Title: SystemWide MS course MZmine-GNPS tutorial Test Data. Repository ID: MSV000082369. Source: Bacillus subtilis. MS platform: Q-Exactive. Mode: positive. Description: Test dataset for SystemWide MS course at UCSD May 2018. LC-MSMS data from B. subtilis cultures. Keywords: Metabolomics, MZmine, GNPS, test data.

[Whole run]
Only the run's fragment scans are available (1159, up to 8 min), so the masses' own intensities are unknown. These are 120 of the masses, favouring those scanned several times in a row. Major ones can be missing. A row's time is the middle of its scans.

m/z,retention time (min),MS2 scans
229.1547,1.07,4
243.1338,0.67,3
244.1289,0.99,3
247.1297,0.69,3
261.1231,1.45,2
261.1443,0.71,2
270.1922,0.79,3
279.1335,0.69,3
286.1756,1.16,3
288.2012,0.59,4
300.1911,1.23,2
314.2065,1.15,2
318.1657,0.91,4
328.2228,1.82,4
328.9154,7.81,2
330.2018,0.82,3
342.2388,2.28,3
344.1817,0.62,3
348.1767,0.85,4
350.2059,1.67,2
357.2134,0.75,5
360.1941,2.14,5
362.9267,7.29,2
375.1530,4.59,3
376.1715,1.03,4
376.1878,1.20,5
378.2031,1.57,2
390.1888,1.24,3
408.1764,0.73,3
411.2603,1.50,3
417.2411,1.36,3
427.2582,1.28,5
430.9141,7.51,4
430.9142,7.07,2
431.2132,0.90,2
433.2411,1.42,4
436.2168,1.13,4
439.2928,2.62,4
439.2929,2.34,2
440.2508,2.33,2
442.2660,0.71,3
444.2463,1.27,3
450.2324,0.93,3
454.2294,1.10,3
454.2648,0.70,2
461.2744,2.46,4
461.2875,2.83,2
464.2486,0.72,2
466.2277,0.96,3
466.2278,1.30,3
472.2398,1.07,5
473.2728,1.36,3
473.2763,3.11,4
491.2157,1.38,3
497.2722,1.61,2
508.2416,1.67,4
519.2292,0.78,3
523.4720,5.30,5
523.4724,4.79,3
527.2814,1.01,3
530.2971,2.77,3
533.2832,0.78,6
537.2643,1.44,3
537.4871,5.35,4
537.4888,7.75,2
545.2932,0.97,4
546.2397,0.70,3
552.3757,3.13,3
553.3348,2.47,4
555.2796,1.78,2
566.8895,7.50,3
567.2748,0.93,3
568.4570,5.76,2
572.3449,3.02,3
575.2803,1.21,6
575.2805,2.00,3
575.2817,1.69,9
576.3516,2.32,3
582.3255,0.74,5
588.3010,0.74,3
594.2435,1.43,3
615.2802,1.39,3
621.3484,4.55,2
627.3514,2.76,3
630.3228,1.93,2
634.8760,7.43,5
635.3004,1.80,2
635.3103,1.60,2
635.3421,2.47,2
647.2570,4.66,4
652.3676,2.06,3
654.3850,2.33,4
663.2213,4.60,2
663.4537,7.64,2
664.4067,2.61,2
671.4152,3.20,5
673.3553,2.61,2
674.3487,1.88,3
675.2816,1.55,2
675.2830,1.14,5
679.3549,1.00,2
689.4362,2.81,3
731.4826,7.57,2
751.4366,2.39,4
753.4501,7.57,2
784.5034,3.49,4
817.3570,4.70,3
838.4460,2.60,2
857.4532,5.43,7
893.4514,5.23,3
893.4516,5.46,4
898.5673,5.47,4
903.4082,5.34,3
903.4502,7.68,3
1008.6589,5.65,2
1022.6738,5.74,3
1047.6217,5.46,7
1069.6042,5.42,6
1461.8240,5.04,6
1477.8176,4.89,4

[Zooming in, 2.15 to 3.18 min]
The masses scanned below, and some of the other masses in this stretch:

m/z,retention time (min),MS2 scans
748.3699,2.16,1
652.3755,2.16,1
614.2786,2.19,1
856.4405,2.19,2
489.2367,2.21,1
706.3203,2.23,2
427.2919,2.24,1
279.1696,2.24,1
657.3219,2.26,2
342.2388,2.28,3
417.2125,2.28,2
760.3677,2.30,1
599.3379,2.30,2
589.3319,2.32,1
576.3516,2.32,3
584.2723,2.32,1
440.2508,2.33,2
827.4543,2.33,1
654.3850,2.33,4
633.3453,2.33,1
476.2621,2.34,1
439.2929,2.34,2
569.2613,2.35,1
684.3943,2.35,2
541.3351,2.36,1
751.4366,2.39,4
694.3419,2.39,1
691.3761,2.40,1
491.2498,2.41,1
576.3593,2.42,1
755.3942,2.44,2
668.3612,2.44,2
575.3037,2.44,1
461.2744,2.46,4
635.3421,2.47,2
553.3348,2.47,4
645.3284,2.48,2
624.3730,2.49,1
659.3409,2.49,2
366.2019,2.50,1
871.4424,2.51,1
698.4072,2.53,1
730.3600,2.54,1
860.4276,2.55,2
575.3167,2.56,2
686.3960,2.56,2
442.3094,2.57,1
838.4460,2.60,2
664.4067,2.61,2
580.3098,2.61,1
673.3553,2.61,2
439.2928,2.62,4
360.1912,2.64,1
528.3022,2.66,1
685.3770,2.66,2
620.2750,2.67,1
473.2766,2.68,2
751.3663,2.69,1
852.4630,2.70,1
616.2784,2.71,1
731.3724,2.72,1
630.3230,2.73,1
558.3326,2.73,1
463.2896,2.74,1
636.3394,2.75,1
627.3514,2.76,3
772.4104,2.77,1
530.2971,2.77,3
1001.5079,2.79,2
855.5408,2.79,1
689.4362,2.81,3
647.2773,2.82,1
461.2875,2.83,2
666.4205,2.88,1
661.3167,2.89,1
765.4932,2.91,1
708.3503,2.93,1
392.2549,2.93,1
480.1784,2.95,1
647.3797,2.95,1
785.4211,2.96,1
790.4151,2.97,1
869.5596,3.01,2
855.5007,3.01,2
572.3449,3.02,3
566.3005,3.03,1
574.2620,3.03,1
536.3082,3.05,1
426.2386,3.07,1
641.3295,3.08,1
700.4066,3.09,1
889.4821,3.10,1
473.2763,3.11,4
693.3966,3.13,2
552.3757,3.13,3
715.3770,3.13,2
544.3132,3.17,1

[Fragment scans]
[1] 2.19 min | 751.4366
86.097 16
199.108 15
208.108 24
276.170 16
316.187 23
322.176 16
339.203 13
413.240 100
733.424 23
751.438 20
Precursor loses H2O to 733.424. Small ions: 86.097 C5H12N+. Possible markers: 86.097 (leucine or isoleucine immonium).

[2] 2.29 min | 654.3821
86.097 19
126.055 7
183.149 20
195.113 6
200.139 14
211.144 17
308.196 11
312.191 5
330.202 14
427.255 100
Tentatively CCC(C)C(NC(=O)C(N)CC(N)=O)C(=O)N1CCCC1C(=O)N1CCCC1C(=O)NC(CC(C)C)C(=O)NC(C(=O)O)C(C)O or a related isomer (C30H51N7O9, [M+H]+). (p = 0.51).
Peak formulas, by exact mass: 86.097 C5H12N+; 126.055 C6H8NO2+; 183.149 C10H19N2O+; 195.113 C10H15N2O2+; 200.139 C9H18N3O2+; 211.144 C11H19N2O2+; 308.196 C16H26N3O3+; 312.191 C15H26N3O4+; 330.202 C15H28N3O5+; 427.255 C20H35N4O6+

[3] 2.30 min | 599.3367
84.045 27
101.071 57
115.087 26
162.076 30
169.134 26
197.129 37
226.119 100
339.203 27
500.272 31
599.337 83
Ion C28H45N7NaO6+, likely [M+Na]+ of C28H45N7O6; structure open. The selected precursor is its M+1 isotope peak. (p = 0.79)

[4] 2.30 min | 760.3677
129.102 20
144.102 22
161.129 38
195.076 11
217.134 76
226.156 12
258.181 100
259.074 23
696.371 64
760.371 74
Small ions: 161.129 C7H17N2O2+, 144.102 C7H14NO2+, 129.102 C6H13N2O+.

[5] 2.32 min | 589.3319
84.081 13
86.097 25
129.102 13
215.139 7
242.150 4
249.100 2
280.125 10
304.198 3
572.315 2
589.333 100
Small ions: 129.102 C6H13N2O+, 86.097 C5H12N+, 84.081 C5H10N+. Possible markers: 86.097 (leucine or isoleucine immonium), 84.081 (lysine or pipecolate immonium).

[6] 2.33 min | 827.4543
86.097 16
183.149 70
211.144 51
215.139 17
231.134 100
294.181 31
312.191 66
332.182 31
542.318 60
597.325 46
Small ions: 86.097 C5H12N+. Possible markers: 86.097 (leucine or isoleucine immonium).

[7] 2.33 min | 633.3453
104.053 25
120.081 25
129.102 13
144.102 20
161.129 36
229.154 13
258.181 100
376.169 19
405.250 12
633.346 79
Small ions: 161.129 C7H17N2O2+, 144.102 C7H14NO2+, 129.102 C6H13N2O+, 120.081 C8H10N+. Possible markers: 120.081 (phenylalanine immonium).

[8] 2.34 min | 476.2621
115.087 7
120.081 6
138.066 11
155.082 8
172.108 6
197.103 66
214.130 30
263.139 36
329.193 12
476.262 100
Small ions: 172.108 C7H14N3O2+, 155.082 C7H11N2O2+, 138.066 C6H8N3O+, 120.081 C8H10N+, 115.087 C5H11N2O+.

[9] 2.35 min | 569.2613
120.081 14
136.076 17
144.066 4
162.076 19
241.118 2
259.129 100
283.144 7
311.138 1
Small ions: 136.076 C8H10NO+, 120.081 C8H10N+. Possible markers: 136.076 (tyrosine immonium).

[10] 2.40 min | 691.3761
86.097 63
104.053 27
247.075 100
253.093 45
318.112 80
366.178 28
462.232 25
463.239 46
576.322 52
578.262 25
Small ions: 86.097 C5H12N+. Possible markers: 86.097 (leucine or isoleucine immonium).

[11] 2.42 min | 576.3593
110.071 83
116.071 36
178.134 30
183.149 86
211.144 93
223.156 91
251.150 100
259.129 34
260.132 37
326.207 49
Small ions: 116.071 C5H10NO2+, 110.071 C5H8N3+. Possible markers: 110.071 (histidine immonium).

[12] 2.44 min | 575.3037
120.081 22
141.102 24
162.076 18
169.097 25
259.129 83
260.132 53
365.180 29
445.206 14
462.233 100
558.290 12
Small ions: 169.097 C8H13N2O2+, 141.102 C7H13N2O+, 120.081 C8H10N+. Possible markers: 120.081 (phenylalanine immonium).

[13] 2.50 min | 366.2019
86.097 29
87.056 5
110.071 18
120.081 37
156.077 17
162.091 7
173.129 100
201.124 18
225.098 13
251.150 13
Tentatively Ser-Leu-Phe, CC(C)CC(NC(=O)C(N)CO)C(=O)NC(Cc1ccccc1)C(=O)O or a related isomer (C18H27N3O5, [M+H]+). (p = 0.52). Likely class: Polypeptides.
Peak formulas, by exact mass: 86.097 C5H12N+; 87.056 C3H7N2O+; 110.071 C5H8N3+; 120.081 C8H10N+; 156.077 C6H10N3O2+; 162.091 C10H12NO+; 173.129 C8H17N2O2+ (C10H11NO3 lost); 201.124 C9H17N2O3+ (C9H11NO2 lost)
Structure candidates for C18H27N3O5 [M+H]+, most likely first: 0.26 Ser-Leu-Phe, CC(C)CC(NC(=O)C(N)CO)C(=O)NC(Cc1ccccc1)C(=O)O; 0.07 Ser-Ile-Phe, CCC(C)C(NC(=O)C(N)CO)C(=O)NC(Cc1ccccc1)C(=O)O; 0.67 something else

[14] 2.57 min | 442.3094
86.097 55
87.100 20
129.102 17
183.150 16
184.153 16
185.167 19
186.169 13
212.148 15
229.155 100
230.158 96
Ion C22H41N4O5+, likely [M+H]+ of C22H40N4O5; structure open. The selected precursor is its M+1 isotope peak. (p = 0.84)

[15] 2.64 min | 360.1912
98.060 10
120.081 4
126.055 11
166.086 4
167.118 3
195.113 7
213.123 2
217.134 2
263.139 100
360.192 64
Tentatively Pro-Pro-Phe, O=C(O)C(Cc1ccccc1)NC(=O)C1CCCN1C(=O)C1CCCN1 or a related isomer (C19H25N3O4, [M+H]+). (p = 0.56). Likely class: Polypeptides.
Peak formulas, by exact mass: 98.060 C5H8NO+; 120.081 C8H10N+; 126.055 C6H8NO2+; 166.086 C9H12NO2+ (C10H14N2O2 lost); 195.113 C10H15N2O2+ (C9H11NO2 lost); 263.139 C14H19N2O3+ (C5H7NO lost); 360.192 C19H26N3O4+ (precursor)

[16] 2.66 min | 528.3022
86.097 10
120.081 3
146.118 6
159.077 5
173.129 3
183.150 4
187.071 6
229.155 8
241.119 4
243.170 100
Small ions: 159.077 C6H11N2O3+, 146.118 C7H16NO2+, 86.097 C5H12N+.

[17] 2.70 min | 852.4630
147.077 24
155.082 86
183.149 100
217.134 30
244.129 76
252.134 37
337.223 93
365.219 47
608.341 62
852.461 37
Small ions: 155.082 C7H11N2O2+, 147.077 C5H11N2O3+.

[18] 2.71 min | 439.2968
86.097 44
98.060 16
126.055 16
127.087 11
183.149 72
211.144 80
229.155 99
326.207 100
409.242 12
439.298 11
Small ions: 127.087 C6H11N2O+, 126.055 C6H8NO2+, 98.060 C5H8NO+, 86.097 C5H12N+. Possible markers: 86.097 (leucine or isoleucine immonium).

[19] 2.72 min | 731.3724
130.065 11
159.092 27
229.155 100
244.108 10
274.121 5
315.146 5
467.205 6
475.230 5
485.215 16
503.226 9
Small ions: 159.092 C10H11N2+, 130.065 C9H8N+. Possible markers: 159.092 (tryptophan immonium).

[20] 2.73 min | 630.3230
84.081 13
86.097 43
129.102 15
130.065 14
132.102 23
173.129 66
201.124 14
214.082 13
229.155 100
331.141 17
Small ions: 173.129 C8H17N2O2+, 132.102 C6H14NO2+, 130.065 C9H8N+, 129.102 C6H13N2O+, 86.097 C5H12N+, 84.081 C5H10N+. Possible markers: 86.097 (leucine or isoleucine immonium).

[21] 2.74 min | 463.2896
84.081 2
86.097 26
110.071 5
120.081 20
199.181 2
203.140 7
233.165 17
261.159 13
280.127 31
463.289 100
Ion C24H39N4O5+, likely [M+H]+ of C24H38N4O5; structure open. (p = 0.94).
Peak formulas, by exact mass: 84.081 C5H10N+; 86.097 C5H12N+; 110.071 C5H8N3+; 120.081 C8H10N+; 199.181 C11H23N2O+; 203.140 C9H19N2O3+; 233.165 C14H21N2O+; 261.159 C15H21N2O2+; 463.289 C24H39N4O5+ (precursor)

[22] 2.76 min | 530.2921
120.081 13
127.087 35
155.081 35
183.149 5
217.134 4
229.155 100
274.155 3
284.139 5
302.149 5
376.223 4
Ion formula probably C22H40N7O8+. This spectrum alone may not be enough to confirm it. (p = 0.54).
Peak formulas, by exact mass: 120.081 C8H10N+; 127.087 C6H11N2O+; 155.081 C7H11N2O2+; 183.149 C10H19N2O+; 229.155 C11H21N2O3+; 284.139 C16H18N3O2+; 376.223 C20H30N3O4+ (C2H10N4O4 lost)

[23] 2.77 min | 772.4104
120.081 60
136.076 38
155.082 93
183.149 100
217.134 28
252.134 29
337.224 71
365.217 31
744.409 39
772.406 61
Small ions: 155.082 C7H11N2O2+, 136.076 C8H10NO+, 120.081 C8H10N+. Possible markers: 136.076 (tyrosine immonium), 120.081 (phenylalanine immonium).

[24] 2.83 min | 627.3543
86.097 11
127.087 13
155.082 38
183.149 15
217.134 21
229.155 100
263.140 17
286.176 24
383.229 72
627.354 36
[M+H]+ of C32H46N6O7; probably Isoleucine, L-prolyl-phenylalanyl-prolylglycyl-prolyl-, CCC(C)C(NC(=O)C1CCCN1C(=O)CNC(=O)C1CCCN1C(=O)C(Cc1ccccc1)NC(=O)C1CCCN1)C(=O)O or a near isomer. (p = 0.71).
Peak formulas, by exact mass: 86.097 C5H12N+; 127.087 C6H11N2O+; 155.082 C7H11N2O2+; 183.149 C10H19N2O+; 217.134 C13H17N2O+; 229.155 C11H21N2O3+; 263.140 C14H19N2O3+; 286.176 C13H24N3O4+; 383.229 C18H31N4O5+; 627.354 C32H47N6O7+ (precursor)

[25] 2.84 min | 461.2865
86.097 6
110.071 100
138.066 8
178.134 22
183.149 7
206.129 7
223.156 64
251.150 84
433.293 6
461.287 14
Candidate ion formulas, none certain: C23H37N6O4+, score 0.16. Small ions: 138.066 C6H8N3O+, 110.071 C5H8N3+, 86.097 C5H12N+. Possible markers: 110.071 (histidine immonium).

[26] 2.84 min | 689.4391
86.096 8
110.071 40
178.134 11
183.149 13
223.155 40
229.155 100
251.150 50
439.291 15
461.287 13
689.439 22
Tentatively CC(C)CC(NC(=O)C1CCCN1C(=O)C(CC(C)C)NC(=O)C1CCCN1C(=O)C(CC(C)C)NC(=O)C(N)Cc1cnc[nH]1)C(=O)O or a related isomer (C34H56N8O7, [M+H]+). (p = 0.51).
Peak formulas, by exact mass: 86.096 C5H12N+; 110.071 C5H8N3+; 178.134 C10H16N3+; 183.149 C10H19N2O+; 223.155 C11H19N4O+; 229.155 C11H21N2O3+; 461.287 C23H37N6O4+; 689.439 C34H57N8O7+ (precursor)
Structure candidates for C34H56N8O7 [M+H]+, most likely first: 0.31 CC(C)CC(NC(=O)C1CCCN1C(=O)C(CC(C)C)NC(=O)C1CCCN1C(=O)C(CC(C)C)NC(=O)C(N)Cc1cnc[nH]1)C(=O)O; 0.04 CC(C)CC(N)C(=O)NC(Cc1cnc[nH]1)C(=O)NC(CC(C)C)C(=O)N1CCCC1C(=O)NC(CC(C)C)C(=O)N1CCCC1C(=O)O; 0.65 something else

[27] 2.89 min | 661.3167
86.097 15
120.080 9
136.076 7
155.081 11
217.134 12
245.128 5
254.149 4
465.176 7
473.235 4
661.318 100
Small ions: 136.076 C8H10NO+, 120.080 C8H10N+, 86.097 C5H12N+. Possible markers: 136.076 (tyrosine immonium), 120.080 (phenylalanine immonium), 86.097 (leucine or isoleucine immonium).

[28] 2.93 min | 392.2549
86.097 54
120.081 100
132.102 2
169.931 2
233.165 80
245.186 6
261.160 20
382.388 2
Tentatively Phe-Leu-Leu, CC(C)CC(NC(=O)C(CC(C)C)NC(=O)C(N)Cc1ccccc1)C(=O)O or a related isomer (C21H33N3O4, [M+H]+). (p = 0.53). Likely class: Polypeptides.
Peak formulas, by exact mass: 86.097 C5H12N+; 120.081 C8H10N+; 233.165 C14H21N2O+ (C7H13NO3 lost); 245.186 C12H25N2O3+ (C9H9NO lost); 261.160 C15H21N2O2+ (C6H13NO2 lost)
Structure candidates for C21H33N3O4 [M+H]+, most likely first: 0.34 Phe-Leu-Leu, CC(C)CC(NC(=O)C(CC(C)C)NC(=O)C(N)Cc1ccccc1)C(=O)O; 0.14 Phe-Leu-Ile, CCC(C)C(NC(=O)C(CC(C)C)NC(=O)C(N)Cc1ccccc1)C(=O)O; 0.08 Phe-Ile-Leu, CCC(C)C(NC(=O)C(N)Cc1ccccc1)C(=O)NC(CC(C)C)C(=O)O; 0.05 Phe-Ile-Ile, CCC(C)C(NC(=O)C(NC(=O)C(N)Cc1ccccc1)C(C)CC)C(=O)O; 0.39 something else

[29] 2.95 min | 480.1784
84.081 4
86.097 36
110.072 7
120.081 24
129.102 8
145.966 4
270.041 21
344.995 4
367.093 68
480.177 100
Small ions: 129.102 C6H13N2O+, 120.081 C8H10N+, 86.097 C5H12N+, 84.081 C5H10N+. Possible markers: 120.081 (phenylalanine immonium), 86.097 (leucine or isoleucine immonium).

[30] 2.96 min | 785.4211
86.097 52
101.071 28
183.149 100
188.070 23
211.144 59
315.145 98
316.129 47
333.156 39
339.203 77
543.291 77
Small ions: 101.071 C4H9N2O+, 86.097 C5H12N+. Possible markers: 86.097 (leucine or isoleucine immonium).

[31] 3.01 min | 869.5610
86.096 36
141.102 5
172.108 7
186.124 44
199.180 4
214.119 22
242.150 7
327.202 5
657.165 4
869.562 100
Small ions: 172.108 C7H14N3O2+, 86.096 C5H12N+. Possible markers: 86.096 (leucine or isoleucine immonium).

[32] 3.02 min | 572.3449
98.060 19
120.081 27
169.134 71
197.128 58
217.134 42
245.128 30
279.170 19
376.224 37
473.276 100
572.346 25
Tentatively CC(C)CC(NC(=O)C(Cc1ccccc1)NC(=O)C1CCCN1C(=O)C1CCCN1C(=O)C(N)C(C)C)C(=O)O or a related isomer (C30H45N5O6, [M+H]+). (p = 0.57).
Peak formulas, by exact mass: 98.060 C5H8NO+; 120.081 C8H10N+; 169.134 C9H17N2O+; 197.128 C10H17N2O2+; 217.134 C13H17N2O+; 245.128 C14H17N2O2+; 279.170 C15H23N2O3+; 376.224 C20H30N3O4+ (C10H16N2O2 lost); 473.276 C25H37N4O5+ (C5H9NO lost); 572.346 C30H46N5O6+ (precursor)

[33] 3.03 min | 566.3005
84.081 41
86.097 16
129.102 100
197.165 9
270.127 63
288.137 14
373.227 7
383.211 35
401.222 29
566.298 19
Ion C27H44N5O6S+, likely [M+H]+ of C27H43N5O6S; structure open. (p = 0.87). Likely class: Polypeptides.
Peak formulas, by exact mass: 84.081 C5H10N+; 86.097 C5H12N+; 129.102 C6H13N2O+; 197.165 C11H21N2O+; 566.298 C27H44N5O6S+ (precursor)

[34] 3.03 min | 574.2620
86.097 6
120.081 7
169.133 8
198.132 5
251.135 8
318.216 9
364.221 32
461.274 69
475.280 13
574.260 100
Small ions: 120.081 C8H10N+, 86.097 C5H12N+.

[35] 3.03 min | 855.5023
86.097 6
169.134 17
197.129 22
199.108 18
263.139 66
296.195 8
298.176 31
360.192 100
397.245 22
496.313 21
Tentatively CC(C)C(NC(=O)C(NC(=O)C1CCCN1C(=O)C(N)C(C)O)C(C)C)C(=O)NC(C(=O)N1CCCC1C(=O)N1CCCC1C(=O)NC(Cc1ccccc1)C(=O)O)C(C)C or a related isomer (C43H66N8O10, [M+H]+). (p = 0.62).
Peak formulas, by exact mass: 86.097 C5H12N+; 169.134 C9H17N2O+; 197.129 C10H17N2O2+; 199.108 C9H15N2O3+; 263.139 C14H19N2O3+; 298.176 C14H24N3O4+

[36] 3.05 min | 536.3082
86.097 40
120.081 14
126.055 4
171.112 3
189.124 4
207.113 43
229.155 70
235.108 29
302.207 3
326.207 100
Ion formula probably C26H42N5O7+. (p = 0.68).
Peak formulas, by exact mass: 86.097 C5H12N+; 120.081 C8H10N+; 189.124 C8H17N2O3+; 207.113 C11H15N2O2+; 229.155 C11H21N2O3+; 235.108 C12H15N2O3+; 326.207 C16H28N3O4+

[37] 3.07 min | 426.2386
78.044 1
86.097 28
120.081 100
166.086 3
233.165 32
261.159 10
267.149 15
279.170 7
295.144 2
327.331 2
Ion C24H32N3O4+, likely [M+H]+ of C24H31N3O4; structure open. (p = 1.00).
Peak formulas, by exact mass: 86.097 C5H12N+; 120.081 C8H10N+; 233.165 C14H21N2O+ (C10H11NO3 lost); 261.159 C15H21N2O2+ (C9H11NO2 lost); 267.149 C17H19N2O+ (C7H13NO3 lost); 279.170 C15H23N2O3+ (C9H9NO lost)
Structure candidates for C24H31N3O4 [M+H]+, most likely first: 0.25 Phe-Leu-Phe, CC(C)CC(NC(=O)C(N)Cc1ccccc1)C(=O)NC(Cc1ccccc1)C(=O)O; 0.14 Leu-Phe-Phe, CC(C)CC(N)C(=O)NC(Cc1ccccc1)C(=O)NC(Cc1ccccc1)C(=O)O; 0.04 Phe-Phe-Leu, CC(C)CC(NC(=O)C(Cc1ccccc1)NC(=O)C(N)Cc1ccccc1)C(=O)O; 0.03 Phe-Ile-Phe, CCC(C)C(NC(=O)C(N)Cc1ccccc1)C(=O)NC(Cc1ccccc1)C(=O)O; 0.54 something else

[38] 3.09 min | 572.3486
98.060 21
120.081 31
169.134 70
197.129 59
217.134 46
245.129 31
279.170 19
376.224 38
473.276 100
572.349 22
Small ions: 169.134 C9H17N2O+, 120.081 C8H10N+, 98.060 C5H8NO+. Possible markers: 120.081 (phenylalanine immonium).

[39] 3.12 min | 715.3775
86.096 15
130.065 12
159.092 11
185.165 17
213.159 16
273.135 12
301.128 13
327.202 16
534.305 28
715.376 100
Ion C34H51N8O9+, likely [M+H]+ of C34H50N8O9; structure open. (p = 0.85).
Peak formulas, by exact mass: 86.096 C5H12N+; 130.065 C9H8N+; 159.092 C10H11N2+; 185.165 C10H21N2O+; 213.159 C11H21N2O2+; 715.376 C34H51N8O9+ (precursor)

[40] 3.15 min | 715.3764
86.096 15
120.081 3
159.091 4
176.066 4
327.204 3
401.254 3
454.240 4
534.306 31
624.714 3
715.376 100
Ion C34H51N8O9+, likely [M+H]+ of C34H50N8O9; structure open. A better scan would help confirm this. (p = 0.79).
Peak formulas, by exact mass: 86.096 C5H12N+; 120.081 C8H10N+; 159.091 C10H11N2+; 454.240 C19H32N7O6+; 715.376 C34H51N8O9+ (precursor)

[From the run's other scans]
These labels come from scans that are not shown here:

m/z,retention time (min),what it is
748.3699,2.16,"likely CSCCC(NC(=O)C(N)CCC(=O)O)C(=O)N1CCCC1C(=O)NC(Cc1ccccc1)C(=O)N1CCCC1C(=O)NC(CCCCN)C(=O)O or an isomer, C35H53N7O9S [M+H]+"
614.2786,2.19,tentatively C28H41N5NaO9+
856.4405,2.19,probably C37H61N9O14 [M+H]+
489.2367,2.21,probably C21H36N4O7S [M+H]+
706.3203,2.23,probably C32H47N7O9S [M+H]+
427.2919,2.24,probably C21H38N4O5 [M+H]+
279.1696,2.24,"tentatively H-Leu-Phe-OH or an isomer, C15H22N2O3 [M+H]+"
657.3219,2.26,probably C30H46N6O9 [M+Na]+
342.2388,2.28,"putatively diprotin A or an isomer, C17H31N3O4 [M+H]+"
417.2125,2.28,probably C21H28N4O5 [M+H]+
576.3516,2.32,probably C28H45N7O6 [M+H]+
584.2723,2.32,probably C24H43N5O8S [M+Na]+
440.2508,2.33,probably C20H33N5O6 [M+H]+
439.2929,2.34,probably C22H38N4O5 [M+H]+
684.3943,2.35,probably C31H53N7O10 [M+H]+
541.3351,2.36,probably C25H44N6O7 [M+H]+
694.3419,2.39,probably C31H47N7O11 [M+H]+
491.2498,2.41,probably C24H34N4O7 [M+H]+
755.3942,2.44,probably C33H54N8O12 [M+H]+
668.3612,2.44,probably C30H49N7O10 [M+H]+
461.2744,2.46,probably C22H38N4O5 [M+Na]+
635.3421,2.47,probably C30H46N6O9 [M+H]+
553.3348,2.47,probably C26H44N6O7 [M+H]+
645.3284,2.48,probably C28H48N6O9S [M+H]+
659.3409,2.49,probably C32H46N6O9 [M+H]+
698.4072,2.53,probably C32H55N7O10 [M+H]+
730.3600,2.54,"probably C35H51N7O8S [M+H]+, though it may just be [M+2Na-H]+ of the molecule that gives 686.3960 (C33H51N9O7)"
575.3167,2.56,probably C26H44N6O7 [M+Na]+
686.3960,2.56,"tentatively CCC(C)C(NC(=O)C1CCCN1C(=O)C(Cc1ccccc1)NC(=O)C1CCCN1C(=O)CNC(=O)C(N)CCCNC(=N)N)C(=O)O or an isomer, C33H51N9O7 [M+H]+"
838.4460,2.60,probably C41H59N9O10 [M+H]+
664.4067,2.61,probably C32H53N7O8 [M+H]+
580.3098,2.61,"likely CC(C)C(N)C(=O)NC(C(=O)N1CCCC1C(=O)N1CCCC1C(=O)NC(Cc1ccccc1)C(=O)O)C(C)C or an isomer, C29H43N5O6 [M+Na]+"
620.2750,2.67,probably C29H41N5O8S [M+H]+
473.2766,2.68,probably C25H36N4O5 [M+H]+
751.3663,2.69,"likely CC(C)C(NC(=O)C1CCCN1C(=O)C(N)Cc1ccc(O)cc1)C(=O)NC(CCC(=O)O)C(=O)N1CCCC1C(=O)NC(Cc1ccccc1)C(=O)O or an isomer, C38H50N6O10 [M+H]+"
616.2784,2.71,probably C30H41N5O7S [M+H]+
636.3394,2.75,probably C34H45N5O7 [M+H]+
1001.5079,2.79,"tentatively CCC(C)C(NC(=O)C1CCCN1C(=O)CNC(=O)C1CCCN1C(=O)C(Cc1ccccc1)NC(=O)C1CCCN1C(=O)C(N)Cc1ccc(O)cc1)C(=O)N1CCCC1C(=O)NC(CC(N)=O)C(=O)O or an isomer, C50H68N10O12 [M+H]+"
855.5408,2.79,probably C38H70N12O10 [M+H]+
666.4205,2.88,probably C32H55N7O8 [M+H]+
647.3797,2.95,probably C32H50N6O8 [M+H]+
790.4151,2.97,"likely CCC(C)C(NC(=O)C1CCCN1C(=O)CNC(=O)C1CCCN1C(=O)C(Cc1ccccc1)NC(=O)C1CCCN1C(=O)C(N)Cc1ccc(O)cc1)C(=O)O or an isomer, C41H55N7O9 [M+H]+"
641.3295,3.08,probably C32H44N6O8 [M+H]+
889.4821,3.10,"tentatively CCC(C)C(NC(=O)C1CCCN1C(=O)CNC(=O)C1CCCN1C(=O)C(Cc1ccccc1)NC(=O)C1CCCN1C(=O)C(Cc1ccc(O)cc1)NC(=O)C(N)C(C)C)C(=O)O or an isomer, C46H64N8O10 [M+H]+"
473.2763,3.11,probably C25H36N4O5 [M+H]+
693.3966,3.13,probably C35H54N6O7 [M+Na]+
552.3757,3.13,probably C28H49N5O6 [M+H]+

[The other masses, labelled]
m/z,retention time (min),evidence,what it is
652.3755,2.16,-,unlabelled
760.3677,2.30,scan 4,unlabelled
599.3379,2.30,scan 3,perhaps an isotope peak of C28H45N7NaO6+
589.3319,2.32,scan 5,unlabelled
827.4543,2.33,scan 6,unlabelled
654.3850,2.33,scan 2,"tentatively CCC(C)C(NC(=O)C(N)CC(N)=O)C(=O)N1CCCC1C(=O)N1CCCC1C(=O)NC(CC(C)C)C(=O)NC(C(=O)O)C(C)O or an isomer, C30H51N7O9 [M+H]+"
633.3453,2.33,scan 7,unlabelled
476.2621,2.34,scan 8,unlabelled
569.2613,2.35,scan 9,unlabelled
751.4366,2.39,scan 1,unlabelled
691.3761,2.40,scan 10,unlabelled
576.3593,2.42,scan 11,unlabelled
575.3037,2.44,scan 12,unlabelled
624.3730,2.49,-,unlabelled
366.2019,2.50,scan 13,"tentatively Ser-Leu-Phe or an isomer, C18H27N3O5 [M+H]+"
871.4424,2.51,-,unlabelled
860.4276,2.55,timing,probably [M+Na]+ of the molecule that gives 838.4460 (C41H59N9O10)
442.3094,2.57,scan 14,perhaps an isotope peak of C22H41N4O5+
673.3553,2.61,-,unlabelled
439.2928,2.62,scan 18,unlabelled
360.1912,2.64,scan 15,"tentatively Pro-Pro-Phe or an isomer, C19H25N3O4 [M+H]+"
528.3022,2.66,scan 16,unlabelled
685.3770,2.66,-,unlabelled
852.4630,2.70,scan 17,unlabelled
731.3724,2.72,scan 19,unlabelled
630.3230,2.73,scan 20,unlabelled
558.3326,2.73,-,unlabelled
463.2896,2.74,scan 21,probably C24H38N4O5 [M+H]+
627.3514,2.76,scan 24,"likely Isoleucine, L-prolyl-phenylalanyl-prolylglycyl-prolyl- or an isomer, C32H46N6O7 [M+H]+"
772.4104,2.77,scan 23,unlabelled
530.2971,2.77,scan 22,tentatively C22H40N7O8+
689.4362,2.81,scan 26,"tentatively CC(C)CC(NC(=O)C1CCCN1C(=O)C(CC(C)C)NC(=O)C1CCCN1C(=O)C(CC(C)C)NC(=O)C(N)Cc1cnc[nH]1)C(=O)O or an isomer, C34H56N8O7 [M+H]+"
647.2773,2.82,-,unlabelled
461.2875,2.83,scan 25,unlabelled
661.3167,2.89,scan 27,unlabelled
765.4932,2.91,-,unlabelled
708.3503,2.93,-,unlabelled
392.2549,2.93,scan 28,"tentatively Phe-Leu-Leu or an isomer, C21H33N3O4 [M+H]+"
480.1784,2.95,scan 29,unlabelled
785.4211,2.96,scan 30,unlabelled
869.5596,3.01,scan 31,unlabelled
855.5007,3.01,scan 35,"tentatively CC(C)C(NC(=O)C(NC(=O)C1CCCN1C(=O)C(N)C(C)O)C(C)C)C(=O)NC(C(=O)N1CCCC1C(=O)N1CCCC1C(=O)NC(Cc1ccccc1)C(=O)O)C(C)C or an isomer, C43H66N8O10 [M+H]+"
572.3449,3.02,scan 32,"tentatively CC(C)CC(NC(=O)C(Cc1ccccc1)NC(=O)C1CCCN1C(=O)C1CCCN1C(=O)C(N)C(C)C)C(=O)O or an isomer, C30H45N5O6 [M+H]+"
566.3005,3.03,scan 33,probably C27H43N5O6S [M+H]+
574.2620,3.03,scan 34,unlabelled
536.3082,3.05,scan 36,tentatively C26H42N5O7+
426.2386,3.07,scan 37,probably C24H31N3O4 [M+H]+
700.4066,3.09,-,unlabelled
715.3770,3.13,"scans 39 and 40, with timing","probably C34H50N8O9 [M+H]+, though it may just be [M+2Na-H]+ of the molecule that gives 693.3966 (C35H54N6O7)"
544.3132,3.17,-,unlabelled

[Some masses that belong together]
- At 2.60 min, 2 masses probably come from one molecule, C41H59N9O10: 838.4460 [M+H]+ and 860.4276 [M+Na]+.